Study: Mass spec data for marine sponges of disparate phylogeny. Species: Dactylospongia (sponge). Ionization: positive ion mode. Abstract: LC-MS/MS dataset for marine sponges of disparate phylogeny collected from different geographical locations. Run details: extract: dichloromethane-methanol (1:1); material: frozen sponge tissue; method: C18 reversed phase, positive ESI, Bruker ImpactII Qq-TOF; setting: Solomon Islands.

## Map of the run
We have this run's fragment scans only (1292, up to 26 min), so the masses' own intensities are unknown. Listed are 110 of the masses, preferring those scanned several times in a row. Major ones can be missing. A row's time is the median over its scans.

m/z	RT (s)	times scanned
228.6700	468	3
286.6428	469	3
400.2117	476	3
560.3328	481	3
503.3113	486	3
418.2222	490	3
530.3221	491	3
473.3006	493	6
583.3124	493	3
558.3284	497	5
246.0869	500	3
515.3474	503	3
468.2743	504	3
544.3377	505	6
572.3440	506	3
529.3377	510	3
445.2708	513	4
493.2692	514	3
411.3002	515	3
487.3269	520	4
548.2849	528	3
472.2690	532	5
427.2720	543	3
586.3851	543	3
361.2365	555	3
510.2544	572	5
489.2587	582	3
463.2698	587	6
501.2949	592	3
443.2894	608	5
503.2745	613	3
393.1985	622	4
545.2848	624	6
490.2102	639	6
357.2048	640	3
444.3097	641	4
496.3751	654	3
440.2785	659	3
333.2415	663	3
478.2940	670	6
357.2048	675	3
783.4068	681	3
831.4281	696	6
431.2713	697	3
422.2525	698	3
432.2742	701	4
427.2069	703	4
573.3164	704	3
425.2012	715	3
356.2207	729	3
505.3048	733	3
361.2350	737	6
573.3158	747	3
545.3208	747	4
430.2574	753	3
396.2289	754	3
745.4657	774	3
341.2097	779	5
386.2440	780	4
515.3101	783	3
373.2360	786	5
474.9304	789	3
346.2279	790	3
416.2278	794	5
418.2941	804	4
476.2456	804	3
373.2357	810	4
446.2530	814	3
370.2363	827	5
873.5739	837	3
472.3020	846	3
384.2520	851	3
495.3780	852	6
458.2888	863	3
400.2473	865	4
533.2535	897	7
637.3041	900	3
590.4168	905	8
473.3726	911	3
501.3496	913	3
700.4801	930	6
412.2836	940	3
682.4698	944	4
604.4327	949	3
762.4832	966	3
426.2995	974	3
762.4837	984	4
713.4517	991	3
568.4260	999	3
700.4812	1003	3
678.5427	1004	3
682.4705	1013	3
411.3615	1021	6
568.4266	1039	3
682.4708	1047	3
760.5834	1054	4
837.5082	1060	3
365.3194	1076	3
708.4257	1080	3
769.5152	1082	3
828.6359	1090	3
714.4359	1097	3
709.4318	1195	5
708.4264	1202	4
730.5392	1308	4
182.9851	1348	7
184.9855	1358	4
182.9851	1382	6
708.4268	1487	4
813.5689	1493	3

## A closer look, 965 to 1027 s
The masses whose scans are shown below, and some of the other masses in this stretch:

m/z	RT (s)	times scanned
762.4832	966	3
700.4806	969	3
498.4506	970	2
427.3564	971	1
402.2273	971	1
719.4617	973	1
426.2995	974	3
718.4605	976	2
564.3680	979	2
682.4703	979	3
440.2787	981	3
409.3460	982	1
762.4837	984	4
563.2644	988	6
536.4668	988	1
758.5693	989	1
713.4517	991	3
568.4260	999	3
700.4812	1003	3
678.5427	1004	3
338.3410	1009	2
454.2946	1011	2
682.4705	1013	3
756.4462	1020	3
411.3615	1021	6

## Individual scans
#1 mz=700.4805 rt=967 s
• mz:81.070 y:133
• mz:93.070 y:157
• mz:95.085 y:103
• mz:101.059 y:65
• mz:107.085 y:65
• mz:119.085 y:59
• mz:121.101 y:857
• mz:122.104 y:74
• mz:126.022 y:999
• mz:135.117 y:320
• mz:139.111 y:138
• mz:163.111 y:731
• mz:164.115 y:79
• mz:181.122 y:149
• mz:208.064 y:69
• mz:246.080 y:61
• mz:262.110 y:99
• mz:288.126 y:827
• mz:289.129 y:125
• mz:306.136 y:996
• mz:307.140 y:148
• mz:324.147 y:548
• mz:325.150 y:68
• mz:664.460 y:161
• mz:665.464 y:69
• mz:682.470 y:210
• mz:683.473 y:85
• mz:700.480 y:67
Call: Tentatively CCCCCCCCCCCCCCCCC=CCCC#CCCC(=O)OC(C)CC(O)CCCC(C)(O)CC(=O)NCCS(=O)(=O)O or a related isomer (C38H69NO8S, [M+H]+). (p = 0.52).
Structure candidates for C38H69NO8S [M+H]+, most likely first: CCCCCCCCCCCCCCCCC=CCCC#CCCC(=O)OC(C)CC(O)CCCC(C)(O)CC(=O)NCCS(=O)(=O)O, p=49% | other, p=51%
Peak assignments: 81.070 = C6H9+ | 93.070 = C7H9+ | 95.085 = C7H11+ | 101.059 = C5H9O2+ | 107.085 = C8H11+ | 119.085 = C9H11+ | 126.022 = C2H8NO3S+ | 139.111 = C9H15O+ | 163.111 = C11H15O+ | 181.122 = C11H17O2+ | 208.064 = C7H14NO4S+ | 246.080 = C10H16NO4S+ | 262.110 = C11H20NO4S+ | 288.126 = C13H22NO4S+ | 306.136 = C13H24NO5S+ | 324.147 = C13H26NO6S+ | 664.460 = C38H66NO6S+ loss of 2 H2O | 682.470 = C38H68NO7S+ loss of H2O | 700.480 = precursor

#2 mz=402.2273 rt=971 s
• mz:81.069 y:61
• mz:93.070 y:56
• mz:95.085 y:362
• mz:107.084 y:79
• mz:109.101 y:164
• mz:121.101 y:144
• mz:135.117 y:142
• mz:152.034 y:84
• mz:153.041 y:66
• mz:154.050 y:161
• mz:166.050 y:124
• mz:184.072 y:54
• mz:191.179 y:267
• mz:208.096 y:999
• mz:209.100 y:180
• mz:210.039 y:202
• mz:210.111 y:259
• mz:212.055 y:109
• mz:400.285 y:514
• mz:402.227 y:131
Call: Fragments with one fitting formula: 109.101 C8H13+, 93.070 C7H9+.

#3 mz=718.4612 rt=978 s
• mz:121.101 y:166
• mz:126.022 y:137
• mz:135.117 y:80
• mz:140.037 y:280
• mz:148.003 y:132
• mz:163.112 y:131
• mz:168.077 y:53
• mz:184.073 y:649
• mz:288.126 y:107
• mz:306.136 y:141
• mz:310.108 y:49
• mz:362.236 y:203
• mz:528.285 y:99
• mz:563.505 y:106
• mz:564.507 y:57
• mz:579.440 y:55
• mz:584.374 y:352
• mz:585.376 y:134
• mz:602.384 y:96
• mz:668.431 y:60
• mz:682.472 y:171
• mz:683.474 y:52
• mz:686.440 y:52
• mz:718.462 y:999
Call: Ranked ion formulas (unconfirmed): C37H69NO10P+ 0.11; C37H65N3NaO9+ 0.09.

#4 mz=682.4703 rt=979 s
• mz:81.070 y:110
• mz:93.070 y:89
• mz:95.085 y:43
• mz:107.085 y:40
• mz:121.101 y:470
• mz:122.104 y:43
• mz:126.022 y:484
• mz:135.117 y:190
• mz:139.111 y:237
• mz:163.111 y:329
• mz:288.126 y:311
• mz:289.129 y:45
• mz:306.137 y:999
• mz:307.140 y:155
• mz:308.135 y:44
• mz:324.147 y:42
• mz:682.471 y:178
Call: Best ion formula, uncertain: C38H68NO7S+. (p = 0.68).
Peak assignments: 81.070 = C6H9+ | 93.070 = C7H9+ | 95.085 = C7H11+ | 107.085 = C8H11+ | 126.022 = C2H8NO3S+ | 139.111 = C9H15O+ | 163.111 = C11H15O+ | 288.126 = C13H22NO4S+ | 306.137 = C13H24NO5S+ | 324.147 = C13H26NO6S+ | 682.471 = precursor

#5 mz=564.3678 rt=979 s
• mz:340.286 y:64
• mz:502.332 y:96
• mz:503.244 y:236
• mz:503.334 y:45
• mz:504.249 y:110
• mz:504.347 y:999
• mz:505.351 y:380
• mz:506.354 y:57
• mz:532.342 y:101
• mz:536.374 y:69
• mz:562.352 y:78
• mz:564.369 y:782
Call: Ranked ion formulas (unconfirmed): C28H55NO8P+ 0.12. Mass differences fit CH4O to 532.342, C2H4O2 to 504.347.

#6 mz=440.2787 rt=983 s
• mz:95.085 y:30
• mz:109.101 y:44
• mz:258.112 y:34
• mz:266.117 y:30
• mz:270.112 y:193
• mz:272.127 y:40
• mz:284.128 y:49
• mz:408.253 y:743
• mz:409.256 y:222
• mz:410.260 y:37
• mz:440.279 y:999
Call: Mass differences fit CH4O to 408.253. Fragments with one fitting formula: 109.101 C8H13+.

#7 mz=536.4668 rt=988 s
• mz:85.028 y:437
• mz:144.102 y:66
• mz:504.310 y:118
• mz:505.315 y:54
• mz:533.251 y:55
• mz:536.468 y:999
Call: Ion formula C33H62NO4+; adduct and structure open. (p = 0.93).
Peak assignments: 85.028 = C4H5O2+ | 144.102 = C7H14NO2+ | 536.468 = precursor

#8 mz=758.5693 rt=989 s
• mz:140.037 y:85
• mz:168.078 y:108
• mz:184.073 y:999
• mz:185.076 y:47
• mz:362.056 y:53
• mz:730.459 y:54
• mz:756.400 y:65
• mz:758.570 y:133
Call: PC 34:2, C42H80NO8P, [M+H]+; phosphatidylcholine by its class-specific fragments.
Peak assignments: 168.078 = C5H15NO3P+ | 184.073 = C5H15NO4P+ | 758.570 = precursor

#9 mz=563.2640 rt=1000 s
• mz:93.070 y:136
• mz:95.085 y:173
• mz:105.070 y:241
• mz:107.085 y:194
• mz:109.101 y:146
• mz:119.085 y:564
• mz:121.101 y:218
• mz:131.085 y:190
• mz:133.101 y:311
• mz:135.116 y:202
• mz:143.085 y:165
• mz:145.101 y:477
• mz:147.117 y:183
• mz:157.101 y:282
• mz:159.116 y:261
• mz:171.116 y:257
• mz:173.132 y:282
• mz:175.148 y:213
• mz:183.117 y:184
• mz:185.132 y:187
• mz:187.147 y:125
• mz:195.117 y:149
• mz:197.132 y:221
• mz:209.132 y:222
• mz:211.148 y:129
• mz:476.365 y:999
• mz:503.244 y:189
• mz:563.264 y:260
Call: Best ion formula, uncertain: C34H35N4O4+. A better scan would help confirm this. (p = 0.59).
Structure candidates for C34H34N4O4 [M+H]+, most likely first: C=CC1=C(C)c2cc3[nH]c(cc4nc(cc5[nH]c(cc1n2)c(C)c5CCC(=O)O)C(CCOC=O)=C4C)c(C)c3C=C, p=11% | other, p=89%
Peak assignments: 93.070 = C7H9+ | 95.085 = C7H11+ | 105.070 = C8H9+ | 107.085 = C8H11+ | 109.101 = C8H13+ | 119.085 = C9H11+ | 131.085 = C10H11+ | 133.101 = C10H13+ | 143.085 = C11H11+ | 145.101 = C11H13+ | 147.117 = C11H15+ | 157.101 = C12H13+ | 159.116 = C12H15+ | 171.116 = C13H15+ | 173.132 = C13H17+ | 175.148 = C13H19+ | 183.117 = C14H15+ | 185.132 = C14H17+ | 187.147 = C14H19+ | 195.117 = C15H15+ | 197.132 = C15H17+ | 209.132 = C16H17+ | 211.148 = C16H19+ | 503.244 = C32H31N4O2+ loss of C2H4O2 | 563.264 = precursor

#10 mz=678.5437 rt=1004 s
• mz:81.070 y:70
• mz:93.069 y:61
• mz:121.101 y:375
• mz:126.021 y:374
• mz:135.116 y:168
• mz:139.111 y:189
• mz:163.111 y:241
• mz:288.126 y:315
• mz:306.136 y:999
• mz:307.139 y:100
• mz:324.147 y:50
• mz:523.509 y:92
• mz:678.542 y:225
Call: Fragments with one fitting formula: 81.070 C6H9+.

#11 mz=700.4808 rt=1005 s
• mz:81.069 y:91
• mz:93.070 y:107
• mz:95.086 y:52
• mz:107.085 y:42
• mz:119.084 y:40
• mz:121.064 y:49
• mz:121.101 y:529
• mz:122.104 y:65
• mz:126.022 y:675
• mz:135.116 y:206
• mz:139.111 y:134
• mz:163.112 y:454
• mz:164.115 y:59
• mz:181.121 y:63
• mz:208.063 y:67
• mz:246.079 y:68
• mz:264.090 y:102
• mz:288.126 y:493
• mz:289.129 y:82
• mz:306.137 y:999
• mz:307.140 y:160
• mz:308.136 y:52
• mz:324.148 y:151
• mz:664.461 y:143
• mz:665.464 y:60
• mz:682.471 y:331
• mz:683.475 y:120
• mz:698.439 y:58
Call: Tentatively CCCCCCCCCCCCCCCCC=CCCC#CCCC(=O)OC(C)CC(O)CCCC(C)(O)CC(=O)NCCS(=O)(=O)O or a related isomer (C38H69NO8S, [M+H]+). (p = 0.52). Likely class: Fatty Acyls.
Structure candidates for C38H69NO8S [M+H]+, most likely first: CCCCCCCCCCCCCCCCC=CCCC#CCCC(=O)OC(C)CC(O)CCCC(C)(O)CC(=O)NCCS(=O)(=O)O, p=49% | other, p=51%
Peak assignments: 81.069 = C6H9+ | 93.070 = C7H9+ | 95.086 = C7H11+ | 107.085 = C8H11+ | 119.084 = C9H11+ | 121.064 = C8H9O+ | 126.022 = C2H8NO3S+ | 139.111 = C9H15O+ | 163.112 = C11H15O+ | 181.121 = C11H17O2+ | 208.063 = C7H14NO4S+ | 246.079 = C10H16NO4S+ | 264.090 = C10H18NO5S+ | 288.126 = C13H22NO4S+ | 306.137 = C13H24NO5S+ | 308.136 = C12H22NO8+ | 324.148 = C13H26NO6S+ | 664.461 = C38H66NO6S+ loss of 2 H2O | 682.471 = C38H68NO7S+ loss of H2O

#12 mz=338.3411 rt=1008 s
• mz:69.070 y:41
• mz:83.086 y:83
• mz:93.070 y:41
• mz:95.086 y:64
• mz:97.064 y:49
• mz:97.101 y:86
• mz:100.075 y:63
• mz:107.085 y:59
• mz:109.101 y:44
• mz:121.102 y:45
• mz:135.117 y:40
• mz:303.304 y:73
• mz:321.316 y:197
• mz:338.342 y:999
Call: Tentatively the lipid FA 22:1 amide (C22H43NO, [M+H]+). (p = 0.56).
Peak assignments: 69.070 = C5H9+ | 83.086 = C6H11+ | 93.070 = C7H9+ | 95.086 = C7H11+ | 97.064 = C6H9O+ | 97.101 = C7H13+ | 100.075 = C5H10NO+ | 107.085 = C8H11+ | 109.101 = C8H13+ | 303.304 = C22H39+ loss of H2O + NH3 | 321.316 = C22H41O+ loss of NH3 | 338.342 = precursor

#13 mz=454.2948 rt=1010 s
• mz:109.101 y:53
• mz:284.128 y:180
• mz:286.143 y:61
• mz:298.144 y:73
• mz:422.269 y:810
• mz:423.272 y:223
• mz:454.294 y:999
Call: Likely formula C28H39NO4 ([M+H]+, ion C28H40NO4+). (p = 0.80).
Peak assignments: 109.101 = C8H13+ | 284.128 = C17H18NO3+ | 286.143 = C17H20NO3+ | 298.144 = C18H20NO3+ | 422.269 = C27H36NO3+ loss of CH4O | 454.294 = precursor

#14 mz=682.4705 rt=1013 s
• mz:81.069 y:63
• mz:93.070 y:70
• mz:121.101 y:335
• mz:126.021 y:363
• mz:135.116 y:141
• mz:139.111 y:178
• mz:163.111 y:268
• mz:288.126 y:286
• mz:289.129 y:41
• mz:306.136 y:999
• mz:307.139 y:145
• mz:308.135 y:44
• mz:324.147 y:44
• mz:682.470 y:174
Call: Best ion formula, uncertain: C38H68NO7S+. (p = 0.68).
Peak assignments: 81.069 = C6H9+ | 93.070 = C7H9+ | 126.021 = C2H8NO3S+ | 139.111 = C9H15O+ | 163.111 = C11H15O+ | 288.126 = C13H22NO4S+ | 306.136 = C13H24NO5S+ | 324.147 = C13H26NO6S+ | 682.470 = precursor

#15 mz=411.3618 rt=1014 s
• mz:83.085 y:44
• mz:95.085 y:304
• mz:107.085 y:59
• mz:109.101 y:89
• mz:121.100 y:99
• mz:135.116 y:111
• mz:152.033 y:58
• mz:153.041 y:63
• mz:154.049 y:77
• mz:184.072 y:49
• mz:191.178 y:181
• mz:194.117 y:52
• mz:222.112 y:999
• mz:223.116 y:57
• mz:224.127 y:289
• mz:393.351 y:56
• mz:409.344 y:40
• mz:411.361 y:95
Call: Best ion formula, uncertain: C29H47O+. Much of the strong signal is not assigned to this ion.

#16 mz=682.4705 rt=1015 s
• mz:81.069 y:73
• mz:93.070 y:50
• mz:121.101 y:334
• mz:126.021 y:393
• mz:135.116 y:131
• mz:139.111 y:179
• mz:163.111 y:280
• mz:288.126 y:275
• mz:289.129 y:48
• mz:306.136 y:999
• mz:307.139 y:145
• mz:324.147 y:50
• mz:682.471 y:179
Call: Best ion formula, uncertain: C38H68NO7S+. (p = 0.68).
Peak assignments: 81.069 = C6H9+ | 93.070 = C7H9+ | 126.021 = C2H8NO3S+ | 139.111 = C9H15O+ | 163.111 = C11H15O+ | 288.126 = C13H22NO4S+ | 306.136 = C13H24NO5S+ | 324.147 = C13H26NO6S+ | 682.471 = precursor

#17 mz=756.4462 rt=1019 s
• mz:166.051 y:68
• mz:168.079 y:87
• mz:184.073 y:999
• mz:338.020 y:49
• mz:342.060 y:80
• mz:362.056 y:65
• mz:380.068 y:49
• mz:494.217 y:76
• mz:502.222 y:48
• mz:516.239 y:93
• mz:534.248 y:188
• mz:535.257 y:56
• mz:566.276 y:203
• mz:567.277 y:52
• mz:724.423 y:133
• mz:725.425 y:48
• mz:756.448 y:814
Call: Ranked ion formulas (unconfirmed): C46H62NO8+ 0.11. Mass differences fit CH4O to 724.423.

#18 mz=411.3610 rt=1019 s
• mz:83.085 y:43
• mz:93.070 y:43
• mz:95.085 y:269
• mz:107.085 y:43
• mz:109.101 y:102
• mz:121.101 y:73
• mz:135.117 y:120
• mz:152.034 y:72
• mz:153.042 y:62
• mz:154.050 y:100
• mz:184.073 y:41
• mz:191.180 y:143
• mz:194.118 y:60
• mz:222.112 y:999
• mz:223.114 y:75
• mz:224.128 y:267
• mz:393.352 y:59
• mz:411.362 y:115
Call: Best ion formula, uncertain: C29H47O+. Much of the strong signal is not assigned to this ion.

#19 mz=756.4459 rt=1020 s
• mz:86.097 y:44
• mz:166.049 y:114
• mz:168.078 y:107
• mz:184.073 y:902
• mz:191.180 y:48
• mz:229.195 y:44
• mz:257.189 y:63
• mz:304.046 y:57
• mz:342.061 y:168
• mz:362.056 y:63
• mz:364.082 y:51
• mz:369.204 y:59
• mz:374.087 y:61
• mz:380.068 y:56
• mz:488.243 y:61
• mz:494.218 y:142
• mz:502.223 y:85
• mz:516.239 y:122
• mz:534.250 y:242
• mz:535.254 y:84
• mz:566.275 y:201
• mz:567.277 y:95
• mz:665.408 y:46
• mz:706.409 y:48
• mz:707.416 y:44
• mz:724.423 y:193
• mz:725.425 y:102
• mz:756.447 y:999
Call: Ranked ion formulas (unconfirmed): C46H62NO8+ 0.10. Mass differences fit CH4O to 724.423.

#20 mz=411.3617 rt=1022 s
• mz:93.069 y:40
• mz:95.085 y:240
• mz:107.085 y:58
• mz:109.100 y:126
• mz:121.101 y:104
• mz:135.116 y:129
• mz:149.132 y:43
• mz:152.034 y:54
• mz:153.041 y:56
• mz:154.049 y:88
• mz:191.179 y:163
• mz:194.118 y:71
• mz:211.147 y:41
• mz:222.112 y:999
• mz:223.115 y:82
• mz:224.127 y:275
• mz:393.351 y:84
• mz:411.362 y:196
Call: Best ion formula, uncertain: C29H47O+. Much of the strong signal is not assigned to this ion.

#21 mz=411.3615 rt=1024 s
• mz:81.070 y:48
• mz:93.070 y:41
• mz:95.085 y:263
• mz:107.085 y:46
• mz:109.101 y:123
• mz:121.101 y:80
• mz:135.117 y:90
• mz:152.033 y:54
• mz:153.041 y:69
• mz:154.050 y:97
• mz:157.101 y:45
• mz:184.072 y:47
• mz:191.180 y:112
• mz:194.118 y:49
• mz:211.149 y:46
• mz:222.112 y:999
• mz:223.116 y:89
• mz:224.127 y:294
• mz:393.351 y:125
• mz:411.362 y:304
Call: Best ion formula, uncertain: C29H47O+. Much of the strong signal is not assigned to this ion.

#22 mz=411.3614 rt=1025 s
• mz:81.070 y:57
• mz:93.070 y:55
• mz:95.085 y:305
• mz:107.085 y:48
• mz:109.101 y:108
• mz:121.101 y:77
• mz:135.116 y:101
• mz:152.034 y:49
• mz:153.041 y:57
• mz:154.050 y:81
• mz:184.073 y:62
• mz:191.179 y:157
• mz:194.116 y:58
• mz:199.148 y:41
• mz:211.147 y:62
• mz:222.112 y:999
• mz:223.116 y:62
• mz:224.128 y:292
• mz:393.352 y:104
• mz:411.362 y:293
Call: Best ion formula, uncertain: C29H47O+. Much of the strong signal is not assigned to this ion.

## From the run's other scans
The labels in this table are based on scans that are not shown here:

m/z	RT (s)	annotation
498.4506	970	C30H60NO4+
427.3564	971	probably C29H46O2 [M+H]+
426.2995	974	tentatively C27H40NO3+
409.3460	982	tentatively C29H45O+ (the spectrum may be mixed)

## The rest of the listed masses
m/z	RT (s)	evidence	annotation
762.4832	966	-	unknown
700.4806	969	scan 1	tentatively CCCCCCCCCCCCCCCCC=CCCC#CCCC(=O)OC(C)CC(O)CCCC(C)(O)CC(=O)NCCS(=O)(=O)O or an isomer, C38H69NO8S [M+H]+
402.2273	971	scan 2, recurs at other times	unknown (perhaps background, or a peak's tail)
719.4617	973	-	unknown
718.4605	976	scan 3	unknown
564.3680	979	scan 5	unknown
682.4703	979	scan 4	tentatively C38H68NO7S+
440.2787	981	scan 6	unknown
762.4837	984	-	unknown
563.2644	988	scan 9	tentatively C34H35N4O4+
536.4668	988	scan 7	C33H62NO4+
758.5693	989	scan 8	PC 34:2, C42H80NO8P [M+H]+
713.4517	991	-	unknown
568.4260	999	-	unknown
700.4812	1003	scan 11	tentatively CCCCCCCCCCCCCCCCC=CCCC#CCCC(=O)OC(C)CC(O)CCCC(C)(O)CC(=O)NCCS(=O)(=O)O or an isomer, C38H69NO8S [M+H]+
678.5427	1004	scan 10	unknown
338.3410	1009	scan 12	tentatively FA 22:1 amide, C22H43NO [M+H]+, usually a lab contaminant
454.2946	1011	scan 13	probably C28H39NO4 [M+H]+
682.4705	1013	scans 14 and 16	tentatively C38H68NO7S+
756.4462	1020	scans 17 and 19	unknown
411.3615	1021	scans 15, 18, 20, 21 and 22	tentatively C29H47O+ (the spectrum may be mixed)